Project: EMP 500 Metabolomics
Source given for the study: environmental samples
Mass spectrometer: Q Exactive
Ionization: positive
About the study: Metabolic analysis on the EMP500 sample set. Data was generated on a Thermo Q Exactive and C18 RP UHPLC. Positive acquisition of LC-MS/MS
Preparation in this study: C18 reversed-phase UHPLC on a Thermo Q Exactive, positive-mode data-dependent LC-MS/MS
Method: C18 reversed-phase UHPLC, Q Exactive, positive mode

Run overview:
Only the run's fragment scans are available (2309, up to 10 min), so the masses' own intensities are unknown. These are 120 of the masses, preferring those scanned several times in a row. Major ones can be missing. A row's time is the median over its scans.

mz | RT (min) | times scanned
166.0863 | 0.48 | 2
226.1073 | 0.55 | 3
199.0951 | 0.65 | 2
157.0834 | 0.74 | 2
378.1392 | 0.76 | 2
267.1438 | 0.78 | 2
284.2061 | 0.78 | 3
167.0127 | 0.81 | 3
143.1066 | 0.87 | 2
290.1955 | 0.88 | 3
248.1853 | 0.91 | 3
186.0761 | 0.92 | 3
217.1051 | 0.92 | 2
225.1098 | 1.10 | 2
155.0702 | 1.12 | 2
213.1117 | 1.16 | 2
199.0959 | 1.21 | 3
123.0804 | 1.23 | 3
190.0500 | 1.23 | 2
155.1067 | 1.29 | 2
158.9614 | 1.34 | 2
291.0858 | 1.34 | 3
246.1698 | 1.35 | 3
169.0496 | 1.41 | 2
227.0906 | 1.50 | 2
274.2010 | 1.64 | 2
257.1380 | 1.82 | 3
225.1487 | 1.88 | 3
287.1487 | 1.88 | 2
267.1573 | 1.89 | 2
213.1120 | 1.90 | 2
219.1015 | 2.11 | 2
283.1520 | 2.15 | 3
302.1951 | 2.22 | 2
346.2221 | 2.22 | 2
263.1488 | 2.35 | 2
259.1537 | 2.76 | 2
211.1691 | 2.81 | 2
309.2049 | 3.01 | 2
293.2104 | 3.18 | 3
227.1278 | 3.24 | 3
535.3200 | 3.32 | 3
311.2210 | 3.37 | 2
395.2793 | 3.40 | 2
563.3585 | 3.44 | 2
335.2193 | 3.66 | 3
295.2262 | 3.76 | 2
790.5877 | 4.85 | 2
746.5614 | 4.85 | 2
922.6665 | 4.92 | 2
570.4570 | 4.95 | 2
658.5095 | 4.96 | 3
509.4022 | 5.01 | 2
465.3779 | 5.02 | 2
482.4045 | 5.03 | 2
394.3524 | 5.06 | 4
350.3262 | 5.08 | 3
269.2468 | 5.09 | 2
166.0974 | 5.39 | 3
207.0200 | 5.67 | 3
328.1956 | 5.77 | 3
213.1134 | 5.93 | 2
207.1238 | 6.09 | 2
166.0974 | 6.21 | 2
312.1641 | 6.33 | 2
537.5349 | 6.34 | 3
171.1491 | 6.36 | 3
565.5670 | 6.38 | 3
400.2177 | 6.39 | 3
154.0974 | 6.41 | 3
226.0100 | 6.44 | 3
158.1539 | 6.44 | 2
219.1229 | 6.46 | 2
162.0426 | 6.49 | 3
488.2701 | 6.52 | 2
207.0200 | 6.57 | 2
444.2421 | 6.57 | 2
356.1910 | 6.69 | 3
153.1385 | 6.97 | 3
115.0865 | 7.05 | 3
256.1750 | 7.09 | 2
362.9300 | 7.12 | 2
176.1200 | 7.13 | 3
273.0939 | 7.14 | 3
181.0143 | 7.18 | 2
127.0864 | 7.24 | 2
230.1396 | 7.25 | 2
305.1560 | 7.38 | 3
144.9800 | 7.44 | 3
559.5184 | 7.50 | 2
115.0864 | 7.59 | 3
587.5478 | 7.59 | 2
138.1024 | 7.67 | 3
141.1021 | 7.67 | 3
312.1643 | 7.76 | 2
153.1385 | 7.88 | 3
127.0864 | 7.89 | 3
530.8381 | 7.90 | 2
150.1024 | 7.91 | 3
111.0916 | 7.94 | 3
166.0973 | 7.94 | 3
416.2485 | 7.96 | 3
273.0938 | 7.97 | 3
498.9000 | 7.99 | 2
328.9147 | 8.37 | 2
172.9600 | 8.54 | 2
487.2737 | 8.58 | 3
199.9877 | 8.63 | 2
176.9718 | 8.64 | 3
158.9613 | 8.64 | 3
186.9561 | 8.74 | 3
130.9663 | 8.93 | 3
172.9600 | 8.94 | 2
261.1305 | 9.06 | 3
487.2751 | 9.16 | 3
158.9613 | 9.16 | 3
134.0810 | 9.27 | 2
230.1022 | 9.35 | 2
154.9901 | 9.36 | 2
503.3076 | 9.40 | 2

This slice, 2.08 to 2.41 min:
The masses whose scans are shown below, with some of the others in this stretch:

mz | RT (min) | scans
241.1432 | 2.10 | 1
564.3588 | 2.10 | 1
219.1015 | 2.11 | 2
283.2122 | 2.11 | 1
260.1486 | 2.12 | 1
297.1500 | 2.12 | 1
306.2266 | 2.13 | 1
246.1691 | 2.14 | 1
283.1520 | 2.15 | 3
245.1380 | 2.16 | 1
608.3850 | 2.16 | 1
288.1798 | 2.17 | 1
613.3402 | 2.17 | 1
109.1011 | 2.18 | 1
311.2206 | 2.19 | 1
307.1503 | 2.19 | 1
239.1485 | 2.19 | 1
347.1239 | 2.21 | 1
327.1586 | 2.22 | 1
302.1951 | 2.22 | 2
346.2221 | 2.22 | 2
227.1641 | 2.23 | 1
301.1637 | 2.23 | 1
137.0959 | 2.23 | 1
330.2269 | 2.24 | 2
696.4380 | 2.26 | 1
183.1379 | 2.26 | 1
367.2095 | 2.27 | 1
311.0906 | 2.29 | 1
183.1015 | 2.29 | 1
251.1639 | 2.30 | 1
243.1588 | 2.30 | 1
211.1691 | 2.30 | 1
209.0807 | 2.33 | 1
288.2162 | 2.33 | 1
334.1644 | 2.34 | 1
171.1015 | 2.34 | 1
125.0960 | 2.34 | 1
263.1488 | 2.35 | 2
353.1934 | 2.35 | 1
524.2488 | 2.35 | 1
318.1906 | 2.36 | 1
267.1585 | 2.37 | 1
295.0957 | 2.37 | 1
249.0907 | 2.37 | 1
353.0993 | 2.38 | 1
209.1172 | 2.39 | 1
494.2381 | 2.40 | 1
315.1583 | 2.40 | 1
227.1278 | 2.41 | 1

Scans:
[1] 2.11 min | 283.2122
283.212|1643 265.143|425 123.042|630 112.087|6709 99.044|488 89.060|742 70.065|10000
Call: By mass alone: 112.087 C5H10N3+, 70.065 C4H8N+. Commonly read as 70.065 (proline immonium), though other structures fit. Ranked ion formulas (unconfirmed): C14H27N4O2+, score 0.22.

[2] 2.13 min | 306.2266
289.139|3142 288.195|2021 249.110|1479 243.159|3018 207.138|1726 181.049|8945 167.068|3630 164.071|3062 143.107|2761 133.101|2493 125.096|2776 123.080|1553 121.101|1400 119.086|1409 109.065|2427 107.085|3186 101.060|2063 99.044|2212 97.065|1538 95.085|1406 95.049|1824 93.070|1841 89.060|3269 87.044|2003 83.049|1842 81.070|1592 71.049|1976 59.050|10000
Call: Ion formula C15H32NO5+; adduct and structure open. This scan alone may not settle the call. (p = 0.92)

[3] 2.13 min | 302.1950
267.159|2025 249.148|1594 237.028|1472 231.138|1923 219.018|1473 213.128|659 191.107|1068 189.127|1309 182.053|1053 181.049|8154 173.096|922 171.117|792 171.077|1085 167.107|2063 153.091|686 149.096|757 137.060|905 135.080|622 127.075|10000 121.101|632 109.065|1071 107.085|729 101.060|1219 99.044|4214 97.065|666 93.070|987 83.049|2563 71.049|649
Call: Neutral losses: H2O + NH3 to 267.159. Ion C15H28NO5+, likely [M+NH4]+ of C15H24O5; structure open. (p = 0.75)

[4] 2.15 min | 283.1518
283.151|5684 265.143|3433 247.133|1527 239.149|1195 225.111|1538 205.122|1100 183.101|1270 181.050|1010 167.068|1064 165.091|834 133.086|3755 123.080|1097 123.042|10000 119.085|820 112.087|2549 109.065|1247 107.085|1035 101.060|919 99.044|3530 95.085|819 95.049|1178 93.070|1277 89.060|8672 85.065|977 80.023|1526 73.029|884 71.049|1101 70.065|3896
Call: By mass alone: 133.086 C6H13O3+, 112.087 C5H10N3+, 99.044 C5H7O2+, 89.060 C4H9O2+, 70.065 C4H8N+. Commonly read as 133.086 (polyethylene glycol unit), 89.060 (polyethylene glycol unit), 70.065 (proline immonium), though other structures fit.

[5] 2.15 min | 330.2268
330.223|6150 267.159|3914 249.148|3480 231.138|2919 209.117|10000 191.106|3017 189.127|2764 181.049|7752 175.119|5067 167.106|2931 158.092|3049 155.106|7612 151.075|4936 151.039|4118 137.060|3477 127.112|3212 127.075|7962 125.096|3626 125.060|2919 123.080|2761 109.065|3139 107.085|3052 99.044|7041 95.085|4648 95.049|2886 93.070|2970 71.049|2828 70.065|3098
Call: By mass alone: 125.096 C8H13O+, 107.085 C8H11+, 99.044 C5H7O2+, 95.085 C7H11+, 70.065 C4H8N+. Commonly read as 70.065 (proline immonium), though other structures fit.

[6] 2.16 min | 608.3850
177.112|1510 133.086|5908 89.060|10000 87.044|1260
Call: [M+NH4]+ of C26H54O14. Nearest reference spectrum HO-PEG13-OH, C(COCCOCCO)OCCOCCOCCOCCOCCOCCOCCOCCOCCOCCO; the fit is partial, so an isomer is as likely.

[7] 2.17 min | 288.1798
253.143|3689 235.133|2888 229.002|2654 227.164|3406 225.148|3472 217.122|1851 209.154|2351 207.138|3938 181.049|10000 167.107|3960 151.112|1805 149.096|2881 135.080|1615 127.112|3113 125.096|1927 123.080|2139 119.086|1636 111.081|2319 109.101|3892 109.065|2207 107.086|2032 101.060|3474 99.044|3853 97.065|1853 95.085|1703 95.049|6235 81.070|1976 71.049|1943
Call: Neutral losses: H2O + NH3 to 253.143. Ion C14H26NO5+, likely [M+NH4]+ of C14H22O5; structure open. (p = 0.93)

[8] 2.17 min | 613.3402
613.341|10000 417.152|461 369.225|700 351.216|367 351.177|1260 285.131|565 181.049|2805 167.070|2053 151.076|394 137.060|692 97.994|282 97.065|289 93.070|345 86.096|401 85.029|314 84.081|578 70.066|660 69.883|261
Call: Appears at about the same time as scan 6, and the two masses fit one molecule, C26H54O14, as [M+NH4]+ there and [M+Na]+ here. Without that clue: By mass alone: 93.070 C7H9+, 86.096 C5H12N+, 85.029 C4H5O2+, 84.081 C5H10N+, 70.066 C4H8N+. Commonly read as 84.081 (lysine or pipecolate immonium), 70.066 (proline immonium), though other structures fit.

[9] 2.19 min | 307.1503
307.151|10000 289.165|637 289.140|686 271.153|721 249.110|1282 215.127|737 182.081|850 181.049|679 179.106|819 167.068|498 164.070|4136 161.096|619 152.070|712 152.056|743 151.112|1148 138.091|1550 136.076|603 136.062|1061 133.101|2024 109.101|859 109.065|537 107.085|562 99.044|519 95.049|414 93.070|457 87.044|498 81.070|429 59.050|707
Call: Elutes with scan 3, and together they fit one molecule, C15H24O5, as [M+NH4]+ there and [M+Na]+ here. That would make the ion C15H24NaO5+.

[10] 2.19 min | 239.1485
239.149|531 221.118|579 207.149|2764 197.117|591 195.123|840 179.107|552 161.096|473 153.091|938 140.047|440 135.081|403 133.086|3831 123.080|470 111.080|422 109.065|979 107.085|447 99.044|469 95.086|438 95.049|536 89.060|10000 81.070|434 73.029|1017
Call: Likely pentaethylene glycol, OCCOCCOCCOCCOCCO (C10H22O6, [M+H]+). (p = 0.84).
Ranked candidates for C10H22O6 [M+H]+: 0.84 pentaethylene glycol, OCCOCCOCCOCCOCCO; 0.16 other

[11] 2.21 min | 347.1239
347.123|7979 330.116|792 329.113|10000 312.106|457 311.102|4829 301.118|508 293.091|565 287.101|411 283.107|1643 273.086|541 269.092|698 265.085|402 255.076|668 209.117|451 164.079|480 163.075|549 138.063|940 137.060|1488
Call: Ion C17H19N2O6+, likely [M+H]+ of C17H18N2O6; structure open. (p = 0.86).
Ranked candidates for C17H18N2O6 [M+H]+: 0.20 O=Cc1cc(CCC(=O)O)c(Cc2[nH]c(C=O)cc2CCC(=O)O)[nH]1; 0.80 other

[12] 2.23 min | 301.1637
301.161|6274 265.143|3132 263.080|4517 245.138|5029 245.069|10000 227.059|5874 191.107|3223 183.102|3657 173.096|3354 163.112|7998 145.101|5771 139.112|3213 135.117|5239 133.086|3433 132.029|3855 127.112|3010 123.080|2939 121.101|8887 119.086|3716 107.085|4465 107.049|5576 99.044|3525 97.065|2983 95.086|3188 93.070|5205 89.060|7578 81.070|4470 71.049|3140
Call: Neutral losses: 2 H2O to 265.143, C6H10O5 to 139.112, C6H12O6 to 121.101. By mass alone: 163.112 C11H15O+, 145.101 C11H13+, 121.101 C9H13+, 107.049 C7H7O+, 89.060 C4H9O2+. Commonly read as 89.060 (polyethylene glycol unit), though other structures fit.

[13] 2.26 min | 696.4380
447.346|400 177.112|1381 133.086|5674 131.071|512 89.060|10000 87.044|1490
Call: Likely HO-PEG15-OH, OCCOCCOCCOCCOCCOCCOCCOCCOCCOCCOCCOCCOCCOCCOCCO (C30H62O16, [M+NH4]+). (p = 0.88). Likely class: Organooxygen compounds.
Ranked candidates for C30H62O16 [M+NH4]+: 0.88 HO-PEG15-OH, OCCOCCOCCOCCOCCOCCOCCOCCOCCOCCOCCOCCOCCOCCOCCO; 0.12 other

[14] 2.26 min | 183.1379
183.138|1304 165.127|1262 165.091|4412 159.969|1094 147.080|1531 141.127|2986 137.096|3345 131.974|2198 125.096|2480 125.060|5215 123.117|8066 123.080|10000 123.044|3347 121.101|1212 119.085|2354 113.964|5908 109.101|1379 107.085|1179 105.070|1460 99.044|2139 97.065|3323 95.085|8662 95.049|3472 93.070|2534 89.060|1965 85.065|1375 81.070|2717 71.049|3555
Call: Neutral losses: H2O to 165.127, C2H2O to 141.127, C2H6O to 137.096, C2H4O2 to 123.117. Ion C11H19O2+, likely [M+H]+ of C11H18O2; structure open. (p = 0.84)

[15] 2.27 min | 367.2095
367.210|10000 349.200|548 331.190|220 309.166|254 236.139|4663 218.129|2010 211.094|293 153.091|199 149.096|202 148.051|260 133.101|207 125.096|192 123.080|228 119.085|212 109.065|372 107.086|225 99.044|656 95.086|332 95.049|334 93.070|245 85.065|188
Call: Neutral losses: H2O to 349.200. [M+Na]+ of C18H32O6; a weak lead is delta14-9-PhytoF, CCC(O)C=CC(O)C1CC(O)C(CCCCCCCC(=O)O)O1 or something close to it. (p = 0.55).
Ranked candidates for C18H32O6 [M+Na]+: 0.14 delta14-9-PhytoF, CCC(O)C=CC(O)C1CC(O)C(CCCCCCCC(=O)O)O1; 0.06 delta10-13-PhytoF, CCC1OC(C(O)C=CC(O)CCCCCCCC(=O)O)CC1O; 0.06 delta14-10-PhytoF, CCC(O)C=CC1OC(C(O)CCCCCCCC(=O)O)CC1O; 0.06 FA 18:2+4O, CCC(O)C1CC(O)C(C=CC(O)CCCCCCCC(=O)O)O1; 0.05 CCC(O)C1CC(O)C(CC=CCC(O)CCCCCC(=O)O)O1; 0.63 other

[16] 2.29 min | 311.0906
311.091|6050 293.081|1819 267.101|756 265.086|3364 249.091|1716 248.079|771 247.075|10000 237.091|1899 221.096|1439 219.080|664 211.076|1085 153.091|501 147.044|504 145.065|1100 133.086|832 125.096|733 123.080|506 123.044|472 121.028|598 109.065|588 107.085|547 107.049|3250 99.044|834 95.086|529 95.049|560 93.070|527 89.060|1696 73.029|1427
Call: Neutral losses: H2O to 293.081, CH2O2 to 265.086, CH2O2 + H2O to 247.075, C2H2O3 to 237.091. Ion C18H15O5+, likely [M+H]+ of C18H14O5; structure open. (p = 0.75)

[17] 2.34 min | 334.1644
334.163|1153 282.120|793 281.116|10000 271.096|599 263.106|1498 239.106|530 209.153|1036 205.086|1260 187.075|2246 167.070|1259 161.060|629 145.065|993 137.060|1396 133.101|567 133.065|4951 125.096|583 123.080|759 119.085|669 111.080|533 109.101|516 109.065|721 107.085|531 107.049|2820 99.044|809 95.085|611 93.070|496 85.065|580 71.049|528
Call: Ion C18H24NO5+, likely [M+NH4]+ of C18H20O5; structure open. (p = 0.92)

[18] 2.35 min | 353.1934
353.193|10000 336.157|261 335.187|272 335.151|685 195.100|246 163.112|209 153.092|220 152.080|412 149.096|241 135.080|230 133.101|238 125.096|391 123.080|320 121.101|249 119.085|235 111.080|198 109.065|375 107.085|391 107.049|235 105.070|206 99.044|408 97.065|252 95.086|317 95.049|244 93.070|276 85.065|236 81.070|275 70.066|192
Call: By mass alone: 125.096 C8H13O+, 109.065 C7H9O+, 107.085 C8H11+, 99.044 C5H7O2+, 95.086 C7H11+.

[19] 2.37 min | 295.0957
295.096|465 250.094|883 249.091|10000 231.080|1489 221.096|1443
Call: Ion formula C18H15O4+; adduct and structure open. (p = 1.00)

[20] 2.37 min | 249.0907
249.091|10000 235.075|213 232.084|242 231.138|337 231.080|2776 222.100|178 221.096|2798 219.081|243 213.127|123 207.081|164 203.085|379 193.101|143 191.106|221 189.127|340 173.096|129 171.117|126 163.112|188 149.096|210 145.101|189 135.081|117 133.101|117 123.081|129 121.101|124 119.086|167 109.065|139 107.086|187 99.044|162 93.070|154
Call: Ion formula C17H13O2+; adduct and structure open. (p = 1.00)

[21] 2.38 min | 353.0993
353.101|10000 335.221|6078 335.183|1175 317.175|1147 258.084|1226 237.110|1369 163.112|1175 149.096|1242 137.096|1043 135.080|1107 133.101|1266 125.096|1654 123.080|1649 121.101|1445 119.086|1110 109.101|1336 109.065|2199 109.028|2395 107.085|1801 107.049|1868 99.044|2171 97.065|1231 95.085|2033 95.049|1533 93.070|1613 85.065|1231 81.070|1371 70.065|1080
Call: By mass alone: 125.096 C8H13O+, 109.065 C7H9O+, 109.028 C6H5O2+, 107.085 C8H11+, 95.085 C7H11+.

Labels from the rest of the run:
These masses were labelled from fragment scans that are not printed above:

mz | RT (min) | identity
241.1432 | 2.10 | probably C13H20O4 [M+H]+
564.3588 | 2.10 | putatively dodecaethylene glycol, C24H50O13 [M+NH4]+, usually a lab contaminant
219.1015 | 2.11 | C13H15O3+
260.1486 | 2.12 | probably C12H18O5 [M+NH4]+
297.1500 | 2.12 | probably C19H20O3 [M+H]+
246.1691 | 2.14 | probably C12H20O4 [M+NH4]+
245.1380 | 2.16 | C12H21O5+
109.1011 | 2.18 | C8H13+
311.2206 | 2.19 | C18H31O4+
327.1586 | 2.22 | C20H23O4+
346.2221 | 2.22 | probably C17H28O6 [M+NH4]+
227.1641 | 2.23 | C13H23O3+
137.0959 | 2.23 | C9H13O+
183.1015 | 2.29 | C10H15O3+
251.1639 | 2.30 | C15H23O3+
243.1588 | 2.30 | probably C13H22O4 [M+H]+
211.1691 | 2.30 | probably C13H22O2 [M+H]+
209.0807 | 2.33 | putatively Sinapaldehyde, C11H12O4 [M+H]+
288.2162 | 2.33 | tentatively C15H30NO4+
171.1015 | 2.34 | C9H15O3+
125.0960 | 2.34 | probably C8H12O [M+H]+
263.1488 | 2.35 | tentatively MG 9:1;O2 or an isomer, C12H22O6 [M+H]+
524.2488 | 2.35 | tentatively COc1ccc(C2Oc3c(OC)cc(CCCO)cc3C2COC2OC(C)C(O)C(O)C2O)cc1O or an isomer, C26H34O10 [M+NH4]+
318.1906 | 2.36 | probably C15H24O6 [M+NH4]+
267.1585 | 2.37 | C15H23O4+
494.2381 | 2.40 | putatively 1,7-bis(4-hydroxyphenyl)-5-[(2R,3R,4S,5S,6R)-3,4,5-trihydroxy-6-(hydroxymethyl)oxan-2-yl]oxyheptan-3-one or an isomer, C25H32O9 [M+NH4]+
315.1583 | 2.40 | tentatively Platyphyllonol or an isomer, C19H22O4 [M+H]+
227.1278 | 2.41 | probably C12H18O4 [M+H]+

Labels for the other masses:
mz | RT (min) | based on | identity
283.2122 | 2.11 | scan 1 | unknown
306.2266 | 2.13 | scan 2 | probably C15H32NO5+
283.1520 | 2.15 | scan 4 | unknown
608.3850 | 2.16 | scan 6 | tentatively HO-PEG13-OH or an isomer, C26H54O14 [M+NH4]+, usually a lab contaminant
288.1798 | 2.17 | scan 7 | probably C14H22O5 [M+NH4]+
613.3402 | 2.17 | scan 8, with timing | probably [M+Na]+ of the molecule that gives 608.3850 (tentatively HO-PEG13-OH or an isomer), usually a lab contaminant
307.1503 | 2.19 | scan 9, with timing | probably [M+Na]+ of the molecule that gives 302.1951 (C15H24O5)
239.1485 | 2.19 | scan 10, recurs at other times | likely pentaethylene glycol, C10H22O6 [M+H]+, usually a lab contaminant (perhaps background, or a peak's tail)
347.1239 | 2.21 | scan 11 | probably C17H18N2O6 [M+H]+
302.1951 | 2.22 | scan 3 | probably C15H24O5 [M+NH4]+
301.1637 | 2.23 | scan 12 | unknown
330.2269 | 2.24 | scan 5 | unknown
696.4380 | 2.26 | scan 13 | likely HO-PEG15-OH, C30H62O16 [M+NH4]+, usually a lab contaminant
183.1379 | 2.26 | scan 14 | probably C11H18O2 [M+H]+
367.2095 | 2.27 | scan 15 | tentatively delta14-9-PhytoF or an isomer, C18H32O6 [M+Na]+
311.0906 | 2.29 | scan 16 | probably C18H14O5 [M+H]+
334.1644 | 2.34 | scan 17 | probably C18H20O5 [M+NH4]+
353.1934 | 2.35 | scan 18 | unknown
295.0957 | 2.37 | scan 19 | C18H15O4+
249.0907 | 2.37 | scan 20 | C17H13O2+
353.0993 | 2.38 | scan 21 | unknown
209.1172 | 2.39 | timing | probably [M+H-H2O]+ of the molecule that gives 227.1278 (C12H18O4)

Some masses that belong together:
- At 2.16 min, 2 masses probably come from one molecule, tentatively HO-PEG13-OH or an isomer (C26H54O14), usually a lab contaminant: 608.3850 [M+NH4]+ and 613.3402 [M+Na]+.
- At 2.22 min, 2 masses probably come from one molecule, C15H24O5: 302.1951 [M+NH4]+ and 307.1503 [M+Na]+.
- At 2.41 min, 2 masses probably come from one molecule, C12H18O4: 227.1278 [M+H]+ and 209.1172 [M+H-H2O]+.